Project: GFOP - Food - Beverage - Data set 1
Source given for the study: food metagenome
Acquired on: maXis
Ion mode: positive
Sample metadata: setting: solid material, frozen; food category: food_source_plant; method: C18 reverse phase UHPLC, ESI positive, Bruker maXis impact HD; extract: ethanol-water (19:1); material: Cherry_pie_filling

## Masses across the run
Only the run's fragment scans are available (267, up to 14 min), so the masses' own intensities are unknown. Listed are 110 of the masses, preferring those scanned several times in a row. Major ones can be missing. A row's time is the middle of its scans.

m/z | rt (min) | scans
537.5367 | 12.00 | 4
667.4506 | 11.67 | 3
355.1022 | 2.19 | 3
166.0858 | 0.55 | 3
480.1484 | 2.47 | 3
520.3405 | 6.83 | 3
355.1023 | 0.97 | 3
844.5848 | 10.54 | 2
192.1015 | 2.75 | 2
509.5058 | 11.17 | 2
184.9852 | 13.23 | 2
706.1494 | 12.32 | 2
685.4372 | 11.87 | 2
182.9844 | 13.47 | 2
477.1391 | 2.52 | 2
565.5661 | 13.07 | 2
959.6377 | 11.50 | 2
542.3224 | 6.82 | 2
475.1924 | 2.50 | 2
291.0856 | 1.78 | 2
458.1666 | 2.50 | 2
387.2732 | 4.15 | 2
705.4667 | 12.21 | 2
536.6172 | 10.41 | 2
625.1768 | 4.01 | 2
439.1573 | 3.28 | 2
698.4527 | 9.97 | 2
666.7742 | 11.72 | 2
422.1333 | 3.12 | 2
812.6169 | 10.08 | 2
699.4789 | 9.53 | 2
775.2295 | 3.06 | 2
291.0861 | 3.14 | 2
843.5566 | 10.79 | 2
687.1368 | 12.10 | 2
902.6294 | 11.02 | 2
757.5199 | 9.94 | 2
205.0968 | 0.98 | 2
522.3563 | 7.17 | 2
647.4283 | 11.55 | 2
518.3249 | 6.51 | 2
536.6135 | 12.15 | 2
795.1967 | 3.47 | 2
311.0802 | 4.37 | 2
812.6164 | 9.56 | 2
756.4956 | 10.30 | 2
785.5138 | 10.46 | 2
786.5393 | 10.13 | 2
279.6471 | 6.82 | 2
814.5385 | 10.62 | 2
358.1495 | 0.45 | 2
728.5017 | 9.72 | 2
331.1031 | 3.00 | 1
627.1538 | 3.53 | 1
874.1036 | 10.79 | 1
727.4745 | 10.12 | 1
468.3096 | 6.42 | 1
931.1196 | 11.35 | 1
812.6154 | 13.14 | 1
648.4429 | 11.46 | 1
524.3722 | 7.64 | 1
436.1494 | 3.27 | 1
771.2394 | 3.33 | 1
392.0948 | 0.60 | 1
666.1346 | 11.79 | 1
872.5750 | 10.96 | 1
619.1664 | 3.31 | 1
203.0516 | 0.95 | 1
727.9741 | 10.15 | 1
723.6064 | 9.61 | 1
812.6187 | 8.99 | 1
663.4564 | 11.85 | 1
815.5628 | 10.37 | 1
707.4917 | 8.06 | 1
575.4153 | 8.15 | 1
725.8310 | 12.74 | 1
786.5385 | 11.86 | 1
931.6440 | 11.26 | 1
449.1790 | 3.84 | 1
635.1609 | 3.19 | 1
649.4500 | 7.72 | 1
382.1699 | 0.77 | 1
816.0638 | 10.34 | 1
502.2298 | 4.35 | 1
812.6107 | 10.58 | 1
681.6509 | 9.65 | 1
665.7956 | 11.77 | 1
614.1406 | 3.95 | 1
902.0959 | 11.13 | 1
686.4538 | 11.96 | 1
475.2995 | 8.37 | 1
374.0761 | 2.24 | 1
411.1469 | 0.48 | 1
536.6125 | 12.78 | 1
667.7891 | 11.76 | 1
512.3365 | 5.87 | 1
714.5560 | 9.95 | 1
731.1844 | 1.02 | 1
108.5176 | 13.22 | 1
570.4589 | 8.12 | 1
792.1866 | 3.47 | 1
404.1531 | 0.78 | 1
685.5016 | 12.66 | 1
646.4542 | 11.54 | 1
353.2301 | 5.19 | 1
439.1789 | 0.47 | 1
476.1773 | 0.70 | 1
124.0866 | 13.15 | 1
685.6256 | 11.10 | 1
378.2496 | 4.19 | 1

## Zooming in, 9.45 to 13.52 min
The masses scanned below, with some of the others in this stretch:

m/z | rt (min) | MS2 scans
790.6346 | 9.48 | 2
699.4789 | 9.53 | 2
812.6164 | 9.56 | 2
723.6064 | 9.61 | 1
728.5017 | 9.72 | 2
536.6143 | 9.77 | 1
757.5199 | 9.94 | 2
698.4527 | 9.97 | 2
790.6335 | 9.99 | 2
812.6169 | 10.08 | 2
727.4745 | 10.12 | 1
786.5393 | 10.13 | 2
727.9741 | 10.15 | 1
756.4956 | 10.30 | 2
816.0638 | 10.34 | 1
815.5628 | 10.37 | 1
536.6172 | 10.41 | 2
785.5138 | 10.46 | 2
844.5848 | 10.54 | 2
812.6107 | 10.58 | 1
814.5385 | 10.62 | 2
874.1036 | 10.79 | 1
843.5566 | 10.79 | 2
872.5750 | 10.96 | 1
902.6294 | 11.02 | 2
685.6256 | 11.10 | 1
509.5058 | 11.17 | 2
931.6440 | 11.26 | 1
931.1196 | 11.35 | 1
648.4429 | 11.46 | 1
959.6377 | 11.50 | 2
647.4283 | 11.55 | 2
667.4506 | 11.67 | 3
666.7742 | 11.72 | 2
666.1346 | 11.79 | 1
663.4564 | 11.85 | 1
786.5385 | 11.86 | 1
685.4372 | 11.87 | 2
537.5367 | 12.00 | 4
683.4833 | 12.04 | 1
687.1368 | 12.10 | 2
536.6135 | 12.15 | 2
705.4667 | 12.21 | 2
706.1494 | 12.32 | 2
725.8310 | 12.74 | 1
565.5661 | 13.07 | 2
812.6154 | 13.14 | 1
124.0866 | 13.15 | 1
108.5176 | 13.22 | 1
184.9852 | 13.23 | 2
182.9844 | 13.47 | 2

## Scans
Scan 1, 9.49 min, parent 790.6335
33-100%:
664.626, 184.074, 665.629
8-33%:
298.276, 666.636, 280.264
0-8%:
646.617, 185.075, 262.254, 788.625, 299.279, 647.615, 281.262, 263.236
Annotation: Level 3: PC 36:0 | C44H88NO8P | [M+H]+.
Peak assignments:
- 262.254: C18H32N+
- 280.264: C18H34NO+
- 666.636: C42H84NO4+

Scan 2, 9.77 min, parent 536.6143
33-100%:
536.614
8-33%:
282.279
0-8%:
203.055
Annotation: Composition C37H78N+; not identified further. A better scan would help confirm this.

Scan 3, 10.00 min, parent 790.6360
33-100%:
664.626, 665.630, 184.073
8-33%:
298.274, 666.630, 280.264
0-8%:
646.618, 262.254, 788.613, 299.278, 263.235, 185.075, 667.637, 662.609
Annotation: Composition C44H89NO8P+; not identified further.
Peak assignments:
- 184.073: C5H15NO4P+
- 262.254: C18H32N+
- 280.264: C18H34NO+
- 298.274: C18H36NO2+

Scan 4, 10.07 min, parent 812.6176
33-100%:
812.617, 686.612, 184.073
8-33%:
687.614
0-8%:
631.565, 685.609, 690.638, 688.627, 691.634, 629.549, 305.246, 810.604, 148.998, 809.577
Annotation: Level 3: PC 38:3 | C46H86NO8P | [M+H]+.
Peak assignments:
- 184.073: C5H15NO4P+
- 305.246: C20H33O2+
- 629.549: C41H73O4+
- 631.565: C41H75O4+
- 685.609: C45H81O4+
- 690.638: C44H84NO4+
- 812.617: C46H87NO8P+ (precursor)

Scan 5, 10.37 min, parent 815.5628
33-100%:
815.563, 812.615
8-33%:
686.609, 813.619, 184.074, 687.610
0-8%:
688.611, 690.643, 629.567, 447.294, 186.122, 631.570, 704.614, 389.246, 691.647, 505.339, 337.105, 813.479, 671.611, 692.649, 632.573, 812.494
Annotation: Tentative composition C45H81N2NaO7P+. Another ion of the same compound would help confirm this.

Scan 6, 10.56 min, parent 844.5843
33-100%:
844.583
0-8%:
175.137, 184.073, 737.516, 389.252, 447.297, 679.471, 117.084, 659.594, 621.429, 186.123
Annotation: Tentative composition C49H83NO8P+.
Peak assignments:
- 184.073: C5H15NO4P+
- 659.594: C43H79O4+
- 737.516: C42H74O8P+
- 844.583: C49H83NO8P+ (precursor)

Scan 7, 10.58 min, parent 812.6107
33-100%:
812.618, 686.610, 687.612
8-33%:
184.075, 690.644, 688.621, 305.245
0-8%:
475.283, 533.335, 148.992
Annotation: Tentative composition C46H87NO8P+. A better scan would help confirm this.
Peak assignments:
- 184.075: C12H10NO+
- 305.245: C20H33O2+
- 475.283: C24H44O7P+
- 686.610: C44H80NO4+
- 688.621: C44H82NO4+
- 812.618: C46H87NO8P+ (precursor)

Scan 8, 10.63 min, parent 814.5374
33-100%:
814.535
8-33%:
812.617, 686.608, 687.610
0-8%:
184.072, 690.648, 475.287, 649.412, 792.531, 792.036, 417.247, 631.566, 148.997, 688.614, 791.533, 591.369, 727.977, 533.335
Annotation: Tentative composition C47H77NO8P+. A better scan would help confirm this.

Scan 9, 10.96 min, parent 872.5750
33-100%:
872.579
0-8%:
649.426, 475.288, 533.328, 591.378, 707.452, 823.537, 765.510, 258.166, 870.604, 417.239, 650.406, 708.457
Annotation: Tentative composition C50H83NO9P+. A better scan would help confirm this.

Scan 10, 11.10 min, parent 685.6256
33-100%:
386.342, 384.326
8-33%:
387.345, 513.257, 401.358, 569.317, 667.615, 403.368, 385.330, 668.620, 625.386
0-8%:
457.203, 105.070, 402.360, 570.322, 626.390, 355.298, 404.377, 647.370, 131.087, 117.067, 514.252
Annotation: Tentative composition C44H81N2O3+.
Ranked candidates for C44H80N2O3 [M+H]+:
- CCCCCCCCCCCCCCCCCC(=O)NCc1cccc(CNC(=O)CCCCCCCCCCC(O)CCCCCC)c1 0.26
- not listed 0.74
Peak assignments:
- 105.070: C8H9+
- 355.298: C25H39O+
- 384.326: C26H42NO+
- 386.342: C26H44NO+
- 403.368: C26H47N2O+
- 667.615: C44H79N2O2+ (H2O lost)

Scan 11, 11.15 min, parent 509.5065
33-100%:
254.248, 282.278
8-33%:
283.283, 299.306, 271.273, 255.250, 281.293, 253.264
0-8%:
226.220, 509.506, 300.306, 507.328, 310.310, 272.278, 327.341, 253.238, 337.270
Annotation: Tentatively N-[2-(tetradecanoylamino)ethyl]hexadecanamide, CCCCCCCCCCCCCCCC(=O)NCCNC(=O)CCCCCCCCCCCCC or a related isomer (C32H64N2O2, [M+H]+).
Peak assignments:
- 253.264: C16H33N2+
- 254.248: C16H32NO+
- 271.273: C16H35N2O+
- 281.293: C18H37N2+
- 282.278: C18H36NO+
- 299.306: C18H39N2O+
- 509.506: C32H65N2O2+ (precursor)

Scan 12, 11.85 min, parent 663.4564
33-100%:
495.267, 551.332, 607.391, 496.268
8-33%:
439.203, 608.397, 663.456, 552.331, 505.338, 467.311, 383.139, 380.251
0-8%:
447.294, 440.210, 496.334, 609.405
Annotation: Level 2: Tris(2,4-di-tert-butylphenyl)phosphate | C42H63O4P | [M+H]+ | CC(C)(C)c1ccc(OP(=O)(Oc2ccc(C(C)(C)C)cc2C(C)(C)C)Oc2ccc(C(C)(C)C)cc2C(C)(C)C)c(C(C)(C)C)c1.
Peak assignments:
- 383.139: C22H24O4P+
- 439.203: C26H32O4P+
- 495.267: C30H40O4P+
- 607.391: C38H56O4P+ (C4H8 lost)
- 663.456: C42H64O4P+ (precursor)

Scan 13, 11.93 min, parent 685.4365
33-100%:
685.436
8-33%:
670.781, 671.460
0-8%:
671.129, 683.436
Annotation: Comes out with scan 12, and together they fit one molecule, C42H63O4P, as [M+H]+ there and [M+Na]+ here. That would make the ion C42H63NaO4P+.

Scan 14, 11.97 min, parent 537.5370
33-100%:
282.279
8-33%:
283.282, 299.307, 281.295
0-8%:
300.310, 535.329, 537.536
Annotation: Tentatively N-[2-(hexadecanoylamino)ethyl]hexadecanamide, CCCCCCCCCCCCCCCC(=O)NCCNC(=O)CCCCCCCCCCCCCCC or a related isomer (C34H68N2O2, [M+H]+). Likely class: Fatty Acyls.
Peak assignments:
- 281.295: C18H37N2+
- 282.279: C18H36NO+
- 299.307: C18H39N2O+
- 537.536: C34H69N2O2+ (precursor)

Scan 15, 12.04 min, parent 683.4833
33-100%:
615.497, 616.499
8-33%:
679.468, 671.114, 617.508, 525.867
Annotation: Formula candidates: C46H67O2S+ 0.10. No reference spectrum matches.

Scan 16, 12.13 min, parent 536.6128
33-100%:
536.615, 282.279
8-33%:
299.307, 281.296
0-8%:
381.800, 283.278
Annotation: Tentative composition C37H78N+.

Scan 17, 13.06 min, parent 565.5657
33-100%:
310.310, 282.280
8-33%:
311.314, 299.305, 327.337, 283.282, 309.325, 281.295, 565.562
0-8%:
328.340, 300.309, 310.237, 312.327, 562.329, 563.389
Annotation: Tentatively N-[2-(hexadecanoylamino)ethyl]octadecanamide, CCCCCCCCCCCCCCCCCC(=O)NCCNC(=O)CCCCCCCCCCCCCCC or a related isomer (C36H72N2O2, [M+H]+).
Peak assignments:
- 281.295: C18H37N2+
- 282.280: C18H36NO+
- 299.305: C18H39N2O+
- 309.325: C20H41N2+
- 310.310: C20H40NO+
- 327.337: C20H43N2O+
- 565.562: C36H73N2O2+ (precursor)

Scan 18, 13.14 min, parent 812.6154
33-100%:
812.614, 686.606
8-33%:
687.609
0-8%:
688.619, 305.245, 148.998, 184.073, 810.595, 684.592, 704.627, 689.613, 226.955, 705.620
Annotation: Likely formula C44H88NO8P ([M+Na]+, ion C44H88NNaO8P+). Another ion of the same compound would help confirm this.
Peak assignments:
- 686.606: C42H81NNaO4+
- 688.619: C42H83NNaO4+
- 812.614: C44H88NNaO8P+ (precursor)

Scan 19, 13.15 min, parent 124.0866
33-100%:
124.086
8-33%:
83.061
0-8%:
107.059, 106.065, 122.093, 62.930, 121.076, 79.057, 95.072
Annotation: Composition C6H10N3+; not identified further.

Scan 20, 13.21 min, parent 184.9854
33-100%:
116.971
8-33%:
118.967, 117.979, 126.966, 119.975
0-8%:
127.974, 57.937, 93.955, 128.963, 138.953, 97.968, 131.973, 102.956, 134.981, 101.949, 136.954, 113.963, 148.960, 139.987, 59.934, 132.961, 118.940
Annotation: Likely inorganic or metal-containing ion.

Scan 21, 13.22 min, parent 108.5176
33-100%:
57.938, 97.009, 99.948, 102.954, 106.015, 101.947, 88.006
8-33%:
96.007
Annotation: Likely inorganic or metal-containing ion. A better scan would help confirm this.

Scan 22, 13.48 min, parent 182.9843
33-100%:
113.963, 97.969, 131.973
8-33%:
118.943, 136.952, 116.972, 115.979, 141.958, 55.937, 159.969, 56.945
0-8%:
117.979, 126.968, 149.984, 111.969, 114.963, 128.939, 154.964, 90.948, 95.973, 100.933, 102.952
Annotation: Likely inorganic or metal-containing ion.

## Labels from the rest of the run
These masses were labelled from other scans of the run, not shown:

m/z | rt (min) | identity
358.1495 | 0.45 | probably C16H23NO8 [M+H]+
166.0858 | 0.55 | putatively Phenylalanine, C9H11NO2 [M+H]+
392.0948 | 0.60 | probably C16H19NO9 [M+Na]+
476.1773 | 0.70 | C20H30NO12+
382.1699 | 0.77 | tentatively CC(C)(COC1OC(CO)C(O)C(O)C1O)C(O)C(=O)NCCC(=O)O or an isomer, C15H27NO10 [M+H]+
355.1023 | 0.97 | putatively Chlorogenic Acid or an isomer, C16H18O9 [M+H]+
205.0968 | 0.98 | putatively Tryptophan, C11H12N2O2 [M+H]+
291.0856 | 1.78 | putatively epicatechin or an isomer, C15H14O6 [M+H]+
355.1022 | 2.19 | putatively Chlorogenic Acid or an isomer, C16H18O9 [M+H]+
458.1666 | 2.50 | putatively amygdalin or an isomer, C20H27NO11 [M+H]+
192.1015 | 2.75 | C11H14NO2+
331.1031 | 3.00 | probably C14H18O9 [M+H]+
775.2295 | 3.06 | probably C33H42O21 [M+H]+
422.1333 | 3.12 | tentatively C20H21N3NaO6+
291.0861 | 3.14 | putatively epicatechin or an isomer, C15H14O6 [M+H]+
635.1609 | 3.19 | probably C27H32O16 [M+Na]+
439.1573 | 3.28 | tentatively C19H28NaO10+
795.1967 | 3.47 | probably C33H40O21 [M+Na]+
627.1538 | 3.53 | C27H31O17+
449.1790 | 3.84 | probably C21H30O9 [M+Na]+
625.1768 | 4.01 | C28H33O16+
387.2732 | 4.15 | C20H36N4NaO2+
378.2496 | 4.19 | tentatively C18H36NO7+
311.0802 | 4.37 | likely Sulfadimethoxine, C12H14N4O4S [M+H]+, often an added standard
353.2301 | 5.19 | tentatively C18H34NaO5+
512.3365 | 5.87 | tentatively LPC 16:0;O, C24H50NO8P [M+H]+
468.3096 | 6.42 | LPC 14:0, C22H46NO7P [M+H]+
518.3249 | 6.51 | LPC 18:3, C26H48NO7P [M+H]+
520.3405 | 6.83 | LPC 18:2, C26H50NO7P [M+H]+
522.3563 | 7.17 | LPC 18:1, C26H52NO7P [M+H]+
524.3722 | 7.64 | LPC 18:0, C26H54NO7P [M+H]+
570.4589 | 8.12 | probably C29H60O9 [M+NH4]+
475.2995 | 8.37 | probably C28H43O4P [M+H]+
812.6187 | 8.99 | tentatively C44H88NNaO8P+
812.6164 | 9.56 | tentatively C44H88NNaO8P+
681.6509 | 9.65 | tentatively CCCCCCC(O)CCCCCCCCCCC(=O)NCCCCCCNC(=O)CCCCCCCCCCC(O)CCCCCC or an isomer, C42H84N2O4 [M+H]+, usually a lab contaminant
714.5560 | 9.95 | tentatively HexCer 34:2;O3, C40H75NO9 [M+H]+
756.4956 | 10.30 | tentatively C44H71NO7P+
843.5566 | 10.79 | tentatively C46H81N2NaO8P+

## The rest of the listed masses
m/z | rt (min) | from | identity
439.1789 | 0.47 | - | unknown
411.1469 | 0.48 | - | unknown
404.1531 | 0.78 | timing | probably [M+Na]+ of the molecule that gives 382.1699 (C15H27NO10)
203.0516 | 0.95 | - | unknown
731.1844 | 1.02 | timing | probably [2M+Na]+ of the molecule that gives 355.1023 (putatively Chlorogenic Acid or an isomer)
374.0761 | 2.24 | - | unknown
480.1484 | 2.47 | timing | probably [M+Na]+ of the molecule that gives 458.1666 (putatively amygdalin or an isomer)
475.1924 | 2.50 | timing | probably [M+NH4]+ of the molecule that gives 458.1666 (putatively amygdalin or an isomer)
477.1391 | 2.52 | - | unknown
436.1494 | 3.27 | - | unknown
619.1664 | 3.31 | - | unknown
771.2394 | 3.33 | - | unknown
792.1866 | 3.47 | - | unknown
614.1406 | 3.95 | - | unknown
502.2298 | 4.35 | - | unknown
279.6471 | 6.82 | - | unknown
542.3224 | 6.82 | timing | probably [M+Na]+ of the molecule that gives 520.3405 (LPC 18:2)
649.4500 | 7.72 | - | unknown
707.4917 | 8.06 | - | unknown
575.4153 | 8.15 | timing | probably [M+Na]+ of the molecule that gives 570.4589 (C29H60O9)
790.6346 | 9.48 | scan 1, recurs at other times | PC 36:0, C44H88NO8P [M+H]+ (perhaps background, or a peak's tail)
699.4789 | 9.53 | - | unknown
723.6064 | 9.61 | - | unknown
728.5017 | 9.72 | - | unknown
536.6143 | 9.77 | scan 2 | probably C37H78N+
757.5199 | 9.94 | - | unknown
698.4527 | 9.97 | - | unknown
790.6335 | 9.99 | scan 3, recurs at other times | C44H89NO8P+ (perhaps background, or a peak's tail)
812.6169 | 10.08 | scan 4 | PC 38:3, C46H86NO8P [M+H]+
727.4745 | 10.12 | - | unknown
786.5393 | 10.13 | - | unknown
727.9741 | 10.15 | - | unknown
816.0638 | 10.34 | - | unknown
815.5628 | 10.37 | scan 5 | tentatively C45H81N2NaO7P+
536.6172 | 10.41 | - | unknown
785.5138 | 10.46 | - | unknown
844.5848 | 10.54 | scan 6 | tentatively C49H83NO8P+
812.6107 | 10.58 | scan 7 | tentatively C46H87NO8P+
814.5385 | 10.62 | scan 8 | tentatively C47H77NO8P+
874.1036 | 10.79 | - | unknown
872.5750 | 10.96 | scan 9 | tentatively C50H83NO9P+
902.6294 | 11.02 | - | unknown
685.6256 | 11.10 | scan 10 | tentatively C44H81N2O3+
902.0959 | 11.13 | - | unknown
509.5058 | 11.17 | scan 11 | tentatively N-[2-(tetradecanoylamino)ethyl]hexadecanamide or an isomer, C32H64N2O2 [M+H]+, usually a lab contaminant
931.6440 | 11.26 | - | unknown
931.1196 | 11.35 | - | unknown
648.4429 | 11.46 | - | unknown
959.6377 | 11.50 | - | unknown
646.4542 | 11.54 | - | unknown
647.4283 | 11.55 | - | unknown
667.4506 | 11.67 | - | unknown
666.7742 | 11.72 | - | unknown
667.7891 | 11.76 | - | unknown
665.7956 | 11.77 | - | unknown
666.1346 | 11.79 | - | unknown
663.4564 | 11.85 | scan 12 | putatively Tris(2,4-di-tert-butylphenyl)phosphate, C42H63O4P [M+H]+, usually a lab contaminant
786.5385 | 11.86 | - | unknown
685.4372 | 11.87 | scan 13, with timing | probably [M+Na]+ of the molecule that gives 663.4564 (putatively Tris(2,4-di-tert-butylphenyl)phosphate), usually a lab contaminant
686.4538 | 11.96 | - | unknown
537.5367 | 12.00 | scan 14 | tentatively N-[2-(hexadecanoylamino)ethyl]hexadecanamide or an isomer, C34H68N2O2 [M+H]+, usually a lab contaminant
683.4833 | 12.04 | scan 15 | unknown
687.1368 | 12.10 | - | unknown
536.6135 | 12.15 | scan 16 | tentatively C37H78N+
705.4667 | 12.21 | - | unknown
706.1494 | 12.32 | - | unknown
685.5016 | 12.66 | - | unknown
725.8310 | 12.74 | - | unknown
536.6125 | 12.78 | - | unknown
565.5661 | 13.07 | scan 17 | tentatively N-[2-(hexadecanoylamino)ethyl]octadecanamide or an isomer, C36H72N2O2 [M+H]+, usually a lab contaminant
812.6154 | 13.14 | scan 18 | probably C44H88NO8P [M+Na]+
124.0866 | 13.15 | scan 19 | probably C6H10N3+
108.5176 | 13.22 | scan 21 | probably an inorganic or metal-containing ion
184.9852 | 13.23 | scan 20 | probably an inorganic or metal-containing ion
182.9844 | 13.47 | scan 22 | probably an inorganic or metal-containing ion

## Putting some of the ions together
- At 0.77 min, 2 masses probably come from one molecule, tentatively CC(C)(COC1OC(CO)C(O)C(O)C1O)C(O)C(=O)NCCC(=O)O or an isomer (C15H27NO10): 382.1699 [M+H]+ and 404.1531 [M+Na]+.
- At 0.97 min, 2 masses probably come from one molecule, putatively Chlorogenic Acid or an isomer (C16H18O9): 355.1023 [M+H]+ and 731.1844 [2M+Na]+.
- At 2.50 min, 3 masses probably come from one molecule, putatively amygdalin or an isomer (C20H27NO11): 458.1666 [M+H]+, 480.1484 [M+Na]+ and 475.1924 [M+NH4]+.
- At 6.83 min, 2 masses probably come from one molecule, LPC 18:2 (C26H50NO7P): 520.3405 [M+H]+ and 542.3224 [M+Na]+.
- At 8.12 min, 2 masses probably come from one molecule, C29H60O9: 570.4589 [M+NH4]+ and 575.4153 [M+Na]+.
- At 11.85 min, 2 masses probably come from one molecule, putatively Tris(2,4-di-tert-butylphenyl)phosphate (C42H63O4P), usually a lab contaminant: 663.4564 [M+H]+ and 685.4372 [M+Na]+.